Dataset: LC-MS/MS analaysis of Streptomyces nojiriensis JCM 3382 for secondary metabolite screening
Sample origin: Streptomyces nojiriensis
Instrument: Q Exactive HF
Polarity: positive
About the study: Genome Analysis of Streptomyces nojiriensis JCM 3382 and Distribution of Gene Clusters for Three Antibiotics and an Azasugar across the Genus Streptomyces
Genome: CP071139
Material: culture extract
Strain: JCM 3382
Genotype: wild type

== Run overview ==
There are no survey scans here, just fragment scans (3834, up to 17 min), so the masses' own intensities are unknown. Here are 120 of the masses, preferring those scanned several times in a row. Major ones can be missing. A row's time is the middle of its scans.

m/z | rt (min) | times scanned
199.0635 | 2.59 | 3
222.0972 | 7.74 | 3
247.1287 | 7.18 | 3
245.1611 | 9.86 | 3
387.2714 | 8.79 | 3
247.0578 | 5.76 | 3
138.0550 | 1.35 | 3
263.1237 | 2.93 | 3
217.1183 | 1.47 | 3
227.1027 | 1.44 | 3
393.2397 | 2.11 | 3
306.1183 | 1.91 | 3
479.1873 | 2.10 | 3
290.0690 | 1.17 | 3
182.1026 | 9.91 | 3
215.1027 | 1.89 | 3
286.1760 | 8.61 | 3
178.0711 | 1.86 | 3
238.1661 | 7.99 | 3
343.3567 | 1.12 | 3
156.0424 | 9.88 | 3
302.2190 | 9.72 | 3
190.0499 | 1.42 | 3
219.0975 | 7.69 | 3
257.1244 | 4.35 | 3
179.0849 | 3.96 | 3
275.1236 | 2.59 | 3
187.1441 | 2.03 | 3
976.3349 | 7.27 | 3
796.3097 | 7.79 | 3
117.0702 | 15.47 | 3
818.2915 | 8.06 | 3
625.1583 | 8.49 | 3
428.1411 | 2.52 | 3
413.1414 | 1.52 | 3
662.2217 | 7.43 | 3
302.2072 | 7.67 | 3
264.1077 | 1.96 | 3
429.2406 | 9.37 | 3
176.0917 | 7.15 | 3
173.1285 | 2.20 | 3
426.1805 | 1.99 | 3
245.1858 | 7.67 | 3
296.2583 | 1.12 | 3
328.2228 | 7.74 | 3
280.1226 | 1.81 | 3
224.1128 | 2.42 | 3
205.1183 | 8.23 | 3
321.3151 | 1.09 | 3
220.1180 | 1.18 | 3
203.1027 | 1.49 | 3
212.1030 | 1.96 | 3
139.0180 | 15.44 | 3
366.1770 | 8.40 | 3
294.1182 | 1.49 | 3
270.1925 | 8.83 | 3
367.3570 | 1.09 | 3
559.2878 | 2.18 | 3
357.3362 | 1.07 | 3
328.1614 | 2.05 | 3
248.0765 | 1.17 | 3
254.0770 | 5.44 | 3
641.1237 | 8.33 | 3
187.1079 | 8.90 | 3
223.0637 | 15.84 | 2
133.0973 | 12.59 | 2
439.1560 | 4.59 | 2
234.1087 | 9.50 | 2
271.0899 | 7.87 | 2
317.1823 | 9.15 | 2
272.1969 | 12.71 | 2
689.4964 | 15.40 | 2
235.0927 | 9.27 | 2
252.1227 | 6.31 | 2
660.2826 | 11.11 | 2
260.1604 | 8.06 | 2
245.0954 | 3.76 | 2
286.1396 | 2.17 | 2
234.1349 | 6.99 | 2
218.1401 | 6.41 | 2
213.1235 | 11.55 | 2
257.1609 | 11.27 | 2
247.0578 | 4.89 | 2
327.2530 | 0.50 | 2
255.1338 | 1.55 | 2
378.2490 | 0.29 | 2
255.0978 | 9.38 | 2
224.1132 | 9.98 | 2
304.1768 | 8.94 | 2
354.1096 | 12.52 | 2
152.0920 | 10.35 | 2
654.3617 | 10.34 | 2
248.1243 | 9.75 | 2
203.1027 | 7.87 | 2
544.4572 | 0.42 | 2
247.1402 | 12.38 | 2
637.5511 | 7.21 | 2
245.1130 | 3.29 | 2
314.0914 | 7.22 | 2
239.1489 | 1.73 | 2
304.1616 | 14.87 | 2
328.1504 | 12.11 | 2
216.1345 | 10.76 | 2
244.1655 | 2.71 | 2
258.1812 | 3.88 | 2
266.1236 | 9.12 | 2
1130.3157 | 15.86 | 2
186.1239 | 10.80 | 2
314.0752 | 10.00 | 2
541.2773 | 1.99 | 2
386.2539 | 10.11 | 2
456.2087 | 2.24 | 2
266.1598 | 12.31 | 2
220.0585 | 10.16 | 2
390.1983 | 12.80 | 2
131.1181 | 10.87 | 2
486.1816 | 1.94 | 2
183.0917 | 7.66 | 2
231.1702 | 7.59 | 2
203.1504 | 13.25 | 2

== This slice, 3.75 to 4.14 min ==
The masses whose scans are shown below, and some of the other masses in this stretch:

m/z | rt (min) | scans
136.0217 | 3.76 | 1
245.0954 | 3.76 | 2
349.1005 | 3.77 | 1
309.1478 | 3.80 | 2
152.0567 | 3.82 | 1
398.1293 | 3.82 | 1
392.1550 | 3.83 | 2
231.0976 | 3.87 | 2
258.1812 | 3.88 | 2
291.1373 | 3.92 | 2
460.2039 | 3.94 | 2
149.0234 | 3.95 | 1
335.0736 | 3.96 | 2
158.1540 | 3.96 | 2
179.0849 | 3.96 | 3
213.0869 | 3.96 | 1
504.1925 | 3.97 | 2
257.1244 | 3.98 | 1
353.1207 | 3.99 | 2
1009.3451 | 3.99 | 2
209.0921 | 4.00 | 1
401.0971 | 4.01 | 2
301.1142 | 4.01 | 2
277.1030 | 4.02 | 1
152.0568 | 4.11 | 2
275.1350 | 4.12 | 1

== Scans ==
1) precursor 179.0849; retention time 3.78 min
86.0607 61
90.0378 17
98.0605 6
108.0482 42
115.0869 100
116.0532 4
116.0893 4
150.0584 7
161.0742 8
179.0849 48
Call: Ion C6H15N2O2S+, likely [M+H]+ of C6H14N2O2S; structure open. (p = 0.98).
Annotated peaks:
- 179.0849 precursor
- 161.0742 C6H13N2OS+ loss of H2O
- 150.0584 C5H12NO2S+ loss of CH3N
- 115.0869 C5H11N2O+ loss of CH4OS
- 108.0482 C3H10NOS+ loss of C3H5NO
- 98.0605 C5H8NO+
- 90.0378 C3H8NS+ loss of C3H7NO2
- 86.0607 C4H8NO+ loss of C2H7NOS
Possible structures for C6H14N2O2S [M+H]+ (probability):
- 0.19 3-amino-N-(2-methylsulfinylethyl)propanamide, C[S+]([O-])CCNC(=O)CCN (in silico)
- 0.81 not listed

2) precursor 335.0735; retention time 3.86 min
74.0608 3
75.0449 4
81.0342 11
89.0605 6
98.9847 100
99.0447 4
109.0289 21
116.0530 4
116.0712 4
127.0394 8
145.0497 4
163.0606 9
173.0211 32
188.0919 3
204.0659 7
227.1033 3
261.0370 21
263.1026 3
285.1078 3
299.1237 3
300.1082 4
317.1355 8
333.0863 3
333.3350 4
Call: Ion C9H20O11P+, likely [M+H]+ of C9H19O11P; structure open. (p = 0.95). Class: Glycerophospholipids.
Annotated peaks:
- 261.0370 C6H14O9P+ loss of C3H6O2
- 173.0211 C3H10O6P+
- 163.0606 C6H11O5+
- 145.0497 C6H9O4+
- 127.0394 C6H7O3+
- 109.0289 C6H5O2+
- 98.9847 H4O4P+
- 89.0605 C4H9O2+
- 81.0342 C5H5O+
Possible structures for C9H19O11P [M+H]+ (probability):
- 0.22 Glycerylphosphoinositol, O=P(O)(OCC(O)CO)OC1C(O)C(O)C(O)C(O)C1O
- 0.04 O=P(O)(OCC(O)CO)OC1OC(CO)C(O)C(O)C1O
- 0.03 O=P(O)(OC(CO)CO)OC1C(O)C(O)C(O)C(O)C1O (in silico)
- 0.71 not listed

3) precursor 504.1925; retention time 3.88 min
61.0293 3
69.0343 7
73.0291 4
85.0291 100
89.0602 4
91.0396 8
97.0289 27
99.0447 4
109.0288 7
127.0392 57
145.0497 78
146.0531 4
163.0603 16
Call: Ion C18H34NO15+, likely [M+NH4]+ of C18H30O15; structure open. (p = 0.98). Class: Organooxygen compounds.
Annotated peaks:
- 163.0603 C6H11O5+
- 145.0497 C6H9O4+
- 127.0392 C6H7O3+
- 109.0288 C6H5O2+
- 99.0447 C5H7O2+
- 97.0289 C5H5O2+
- 91.0396 C3H7O3+
- 85.0291 C4H5O2+
- 73.0291 C3H5O2+
- 69.0343 C4H5O+

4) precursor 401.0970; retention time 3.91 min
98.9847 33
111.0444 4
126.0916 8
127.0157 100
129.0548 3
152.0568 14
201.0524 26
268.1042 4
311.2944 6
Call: Small ions: 126.0916 C7H12NO+.

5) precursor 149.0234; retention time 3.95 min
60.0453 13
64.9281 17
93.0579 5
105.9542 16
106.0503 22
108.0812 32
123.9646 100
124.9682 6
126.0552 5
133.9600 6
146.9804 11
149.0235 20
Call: Tentative composition C8H5O3+. May be an in-source fragment. Much of the strong signal is not assigned to this ion.

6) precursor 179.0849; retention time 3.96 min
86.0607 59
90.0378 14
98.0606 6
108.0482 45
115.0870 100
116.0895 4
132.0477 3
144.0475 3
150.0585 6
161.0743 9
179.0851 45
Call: Ion C6H15N2O2S+, likely [M+H]+ of C6H14N2O2S; structure open. (p = 0.99).
Annotated peaks:
- 179.0851 precursor
- 161.0743 C6H13N2OS+ loss of H2O
- 150.0585 C5H12NO2S+ loss of CH3N
- 115.0870 C5H11N2O+ loss of CH4OS
- 108.0482 C3H10NOS+ loss of C3H5NO
- 98.0606 C5H8NO+
- 90.0378 C3H8NS+ loss of C3H7NO2
- 86.0607 C4H8NO+ loss of C2H7NOS
Possible structures for C6H14N2O2S [M+H]+ (probability):
- 0.19 3-amino-N-(2-methylsulfinylethyl)propanamide, C[S+]([O-])CCNC(=O)CCN (in silico)
- 0.81 not listed

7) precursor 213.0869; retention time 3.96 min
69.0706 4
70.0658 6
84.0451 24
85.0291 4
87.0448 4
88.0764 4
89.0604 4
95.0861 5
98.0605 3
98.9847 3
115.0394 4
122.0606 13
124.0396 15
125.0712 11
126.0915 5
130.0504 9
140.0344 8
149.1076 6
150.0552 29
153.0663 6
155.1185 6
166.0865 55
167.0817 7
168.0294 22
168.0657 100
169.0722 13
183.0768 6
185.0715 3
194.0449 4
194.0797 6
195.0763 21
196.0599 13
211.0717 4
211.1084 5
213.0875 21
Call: The ion is C9H13N2O4+. (p = 1.00).
Annotated peaks:
- 213.0875 precursor
- 195.0763 C9H11N2O3+ loss of H2O
- 183.0768 C8H11N2O3+ loss of CH2O
- 168.0657 C8H10NO3+ loss of CH3NO
- 168.0294 C7H6NO4+ loss of C2H7N
- 167.0817 C8H11N2O2+ loss of CH2O2
- 153.0663 C7H9N2O2+ loss of C2H4O2
- 150.0552 C8H8NO2+ loss of CH5NO2
- 140.0344 C6H6NO3+ loss of C3H7NO
- 130.0504 C5H8NO3+ loss of C4H5NO
- 126.0915 C7H12NO+ loss of C2HNO3
- 125.0712 C6H9N2O+ loss of C3H4O3
- 124.0396 C6H6NO2+ loss of C3H7NO2
- 122.0606 C7H8NO+ loss of C2H5NO3
- 95.0861 C7H11+
- 88.0764 C4H10NO+
- 84.0451 C4H6NO+
- 70.0658 C4H8N+
- 69.0706 C5H9+

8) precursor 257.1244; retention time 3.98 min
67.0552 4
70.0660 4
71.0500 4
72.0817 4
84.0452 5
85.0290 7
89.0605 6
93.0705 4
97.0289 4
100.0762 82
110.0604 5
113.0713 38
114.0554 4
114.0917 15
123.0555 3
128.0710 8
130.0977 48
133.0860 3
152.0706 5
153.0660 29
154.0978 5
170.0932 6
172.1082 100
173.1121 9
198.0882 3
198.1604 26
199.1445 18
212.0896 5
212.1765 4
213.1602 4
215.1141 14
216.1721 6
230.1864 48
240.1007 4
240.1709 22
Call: Ion C10H17N4O4+, likely [M+H]+ of C10H16N4O4; structure open. (p = 0.78).
Annotated peaks:
- 215.1141 C8H15N4O3+ loss of C2H2O
- 172.1082 C7H14N3O2+ loss of C3H3NO2
- 170.0932 C7H12N3O2+ loss of C3H5NO2
- 154.0978 C7H12N3O+
- 153.0660 C7H9N2O2+
- 152.0706 C8H10NO2+
- 130.0977 C5H12N3O+
- 128.0710 C6H10NO2+
- 114.0917 C6H12NO+
- 113.0713 C5H9N2O+
- 110.0604 C6H8NO+
- 100.0762 C5H10NO+
- 97.0289 C5H5O2+
- 89.0605 C4H9O2+
- 85.0290 C4H5O2+
- 84.0452 C4H6NO+
- 71.0500 C4H7O+

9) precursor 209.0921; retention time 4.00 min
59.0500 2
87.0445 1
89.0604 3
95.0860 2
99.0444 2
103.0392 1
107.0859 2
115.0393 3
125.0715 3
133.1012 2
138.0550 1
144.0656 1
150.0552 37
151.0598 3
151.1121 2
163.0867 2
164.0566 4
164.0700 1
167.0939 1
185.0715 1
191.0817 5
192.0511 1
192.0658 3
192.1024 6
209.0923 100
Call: The ion is C10H13N2O3+. (p = 0.99).
Annotated peaks:
- 209.0923 precursor
- 192.0658 C10H10NO3+ loss of NH3
- 191.0817 C10H11N2O2+ loss of H2O
- 163.0867 C9H11N2O+ loss of CH2O2
- 150.0552 C8H8NO2+ loss of C2H5NO
- 125.0715 C6H9N2O+ loss of C4H4O2
- 115.0393 C5H7O3+ loss of C5H6N2
- 107.0859 C8H11+
- 99.0444 C5H7O2+
- 95.0860 C7H11+
- 89.0604 C4H9O2+
- 59.0500 C3H7O+

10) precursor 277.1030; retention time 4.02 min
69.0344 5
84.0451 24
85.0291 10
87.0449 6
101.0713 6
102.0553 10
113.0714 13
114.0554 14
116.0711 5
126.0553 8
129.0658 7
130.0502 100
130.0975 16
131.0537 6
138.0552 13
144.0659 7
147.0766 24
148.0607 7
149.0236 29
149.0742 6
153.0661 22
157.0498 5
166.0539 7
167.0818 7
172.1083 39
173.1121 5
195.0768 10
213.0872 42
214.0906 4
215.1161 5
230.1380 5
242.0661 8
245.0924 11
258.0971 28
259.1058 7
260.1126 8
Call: Ion C10H17N2O7+, likely [M+H]+ of C10H16N2O7; structure open. (p = 0.95). Class: Carboxylic acids and derivatives.
Annotated peaks:
- 242.0661 C10H12NO6+ loss of H2O + NH3
- 213.0872 C9H13N2O4+ loss of CH2O2 + H2O
- 195.0768 C9H11N2O3+
- 167.0818 C8H11N2O2+
- 157.0498 C7H9O4+
- 153.0661 C7H9N2O2+
- 149.0236 C8H5O3+
- 148.0607 C5H10NO4+
- 147.0766 C5H11N2O3+
- 144.0659 C6H10NO3+
- 138.0552 C7H8NO2+
- 130.0502 C5H8NO3+
- 129.0658 C5H9N2O2+
- 126.0553 C6H8NO2+
- 116.0711 C5H10NO2+
- 114.0554 C5H8NO2+
- 113.0714 C5H9N2O+
- 102.0553 C4H8NO2+
- 101.0713 C4H9N2O+
- 87.0449 C4H7O2+
- 85.0291 C4H5O2+
- 84.0451 C4H6NO+
- 69.0344 C4H5O+
Possible structures for C10H16N2O7 [M+H]+ (probability):
- 0.22 2-[(4-amino-1-carboxy-4-oxobutyl)amino]pentanedioic acid, NC(=O)CCC(NC(CCC(=O)O)C(=O)O)C(=O)O
- 0.07 .gamma.-Glutamyl-L-glutamic Acid, NC(CCC(=O)NC(CCC(=O)O)C(=O)O)C(=O)O
- 0.71 not listed

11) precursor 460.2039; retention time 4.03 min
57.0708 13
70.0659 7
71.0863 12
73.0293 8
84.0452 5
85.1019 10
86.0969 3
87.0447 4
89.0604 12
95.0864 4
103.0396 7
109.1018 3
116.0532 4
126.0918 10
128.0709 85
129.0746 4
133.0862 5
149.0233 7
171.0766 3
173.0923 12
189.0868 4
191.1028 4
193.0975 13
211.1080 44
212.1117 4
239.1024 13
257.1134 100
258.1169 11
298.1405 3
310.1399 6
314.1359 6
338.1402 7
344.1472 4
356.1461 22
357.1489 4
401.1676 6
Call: Small ions: 173.0923 C7H13N2O3+, 149.0233 C8H5O3+, 133.0862 C6H13O3+, 128.0709 C6H10NO2+, 126.0918 C7H12NO+, 103.0396 C4H7O3+, 89.0604 C4H9O2+, 85.1019 C6H13+. Ranked ion formulas (unconfirmed): C18H30N5O9+ 0.11.

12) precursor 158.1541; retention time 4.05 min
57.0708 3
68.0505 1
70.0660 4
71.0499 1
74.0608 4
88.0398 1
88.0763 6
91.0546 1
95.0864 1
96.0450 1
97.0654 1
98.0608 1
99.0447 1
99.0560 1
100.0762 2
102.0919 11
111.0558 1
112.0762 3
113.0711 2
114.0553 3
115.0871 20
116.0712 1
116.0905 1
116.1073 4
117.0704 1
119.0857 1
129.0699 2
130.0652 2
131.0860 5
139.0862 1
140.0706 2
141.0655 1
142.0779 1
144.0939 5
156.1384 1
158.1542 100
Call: Ion C9H20NO+, likely [M+H]+ of C9H19NO; structure open.

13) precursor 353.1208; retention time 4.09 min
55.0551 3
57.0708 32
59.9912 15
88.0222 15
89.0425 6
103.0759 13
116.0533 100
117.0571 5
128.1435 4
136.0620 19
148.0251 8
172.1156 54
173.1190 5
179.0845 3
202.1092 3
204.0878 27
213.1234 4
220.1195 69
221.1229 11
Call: Small ions: 136.0620 C5H6N5+, 103.0759 C5H11O2+.

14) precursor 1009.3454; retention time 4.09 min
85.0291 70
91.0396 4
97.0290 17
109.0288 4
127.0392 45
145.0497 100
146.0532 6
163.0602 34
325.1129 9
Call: Small ions: 163.0602 C6H11O5+, 145.0497 C6H9O4+, 127.0392 C6H7O3+, 97.0290 C5H5O2+, 85.0291 C4H5O2+.

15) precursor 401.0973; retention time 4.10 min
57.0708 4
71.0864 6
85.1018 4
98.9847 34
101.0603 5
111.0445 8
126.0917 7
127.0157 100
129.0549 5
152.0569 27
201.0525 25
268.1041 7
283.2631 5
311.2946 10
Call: Small ions: 129.0549 C6H9O3+, 126.0917 C7H12NO+, 111.0445 C6H7O2+, 101.0603 C5H9O2+.

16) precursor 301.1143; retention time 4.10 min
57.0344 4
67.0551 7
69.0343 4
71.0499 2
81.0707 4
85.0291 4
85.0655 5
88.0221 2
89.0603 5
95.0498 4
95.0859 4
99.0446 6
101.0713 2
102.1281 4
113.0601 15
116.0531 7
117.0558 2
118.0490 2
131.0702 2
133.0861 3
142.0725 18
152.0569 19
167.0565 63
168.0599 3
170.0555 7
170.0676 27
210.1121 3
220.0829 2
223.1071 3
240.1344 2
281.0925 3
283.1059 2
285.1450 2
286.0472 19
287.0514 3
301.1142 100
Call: Small ions: 167.0565 C6H7N4O2+, 113.0601 C6H9O2+, 102.1281 C6H16N+, 99.0446 C5H7O2+, 95.0859 C7H11+, 95.0498 C6H7O+, 89.0603 C4H9O2+, 85.0655 C5H9O+.

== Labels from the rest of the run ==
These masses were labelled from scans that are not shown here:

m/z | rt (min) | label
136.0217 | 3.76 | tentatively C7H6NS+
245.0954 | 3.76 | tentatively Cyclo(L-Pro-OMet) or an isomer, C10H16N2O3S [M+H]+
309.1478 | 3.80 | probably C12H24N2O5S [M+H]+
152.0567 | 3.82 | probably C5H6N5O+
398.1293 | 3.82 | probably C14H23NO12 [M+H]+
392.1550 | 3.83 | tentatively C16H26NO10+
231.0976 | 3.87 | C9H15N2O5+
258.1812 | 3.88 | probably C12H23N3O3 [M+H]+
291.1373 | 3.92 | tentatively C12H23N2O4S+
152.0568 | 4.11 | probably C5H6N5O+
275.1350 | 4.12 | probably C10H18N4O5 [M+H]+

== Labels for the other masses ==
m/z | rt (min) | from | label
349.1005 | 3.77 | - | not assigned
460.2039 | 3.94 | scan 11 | not assigned
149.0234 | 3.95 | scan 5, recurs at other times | tentatively C8H5O3+ (the spectrum may be mixed) (perhaps background, or a peak's tail)
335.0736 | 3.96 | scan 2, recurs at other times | probably C9H19O11P [M+H]+ (perhaps background, or a peak's tail)
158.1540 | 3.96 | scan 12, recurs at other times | probably C9H19NO [M+H]+ (perhaps background, or a peak's tail)
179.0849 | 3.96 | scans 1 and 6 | probably C6H14N2O2S [M+H]+
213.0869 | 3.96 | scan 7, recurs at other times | C9H13N2O4+ (perhaps background, or a peak's tail)
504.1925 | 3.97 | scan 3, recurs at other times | probably C18H30O15 [M+NH4]+ (perhaps background, or a peak's tail)
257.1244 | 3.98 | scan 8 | probably C10H16N4O4 [M+H]+
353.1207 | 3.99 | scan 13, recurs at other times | not assigned (perhaps background, or a peak's tail)
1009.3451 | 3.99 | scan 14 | not assigned
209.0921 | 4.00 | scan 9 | C10H13N2O3+
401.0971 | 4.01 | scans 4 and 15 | not assigned
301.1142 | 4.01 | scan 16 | not assigned
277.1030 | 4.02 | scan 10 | probably C10H16N2O7 [M+H]+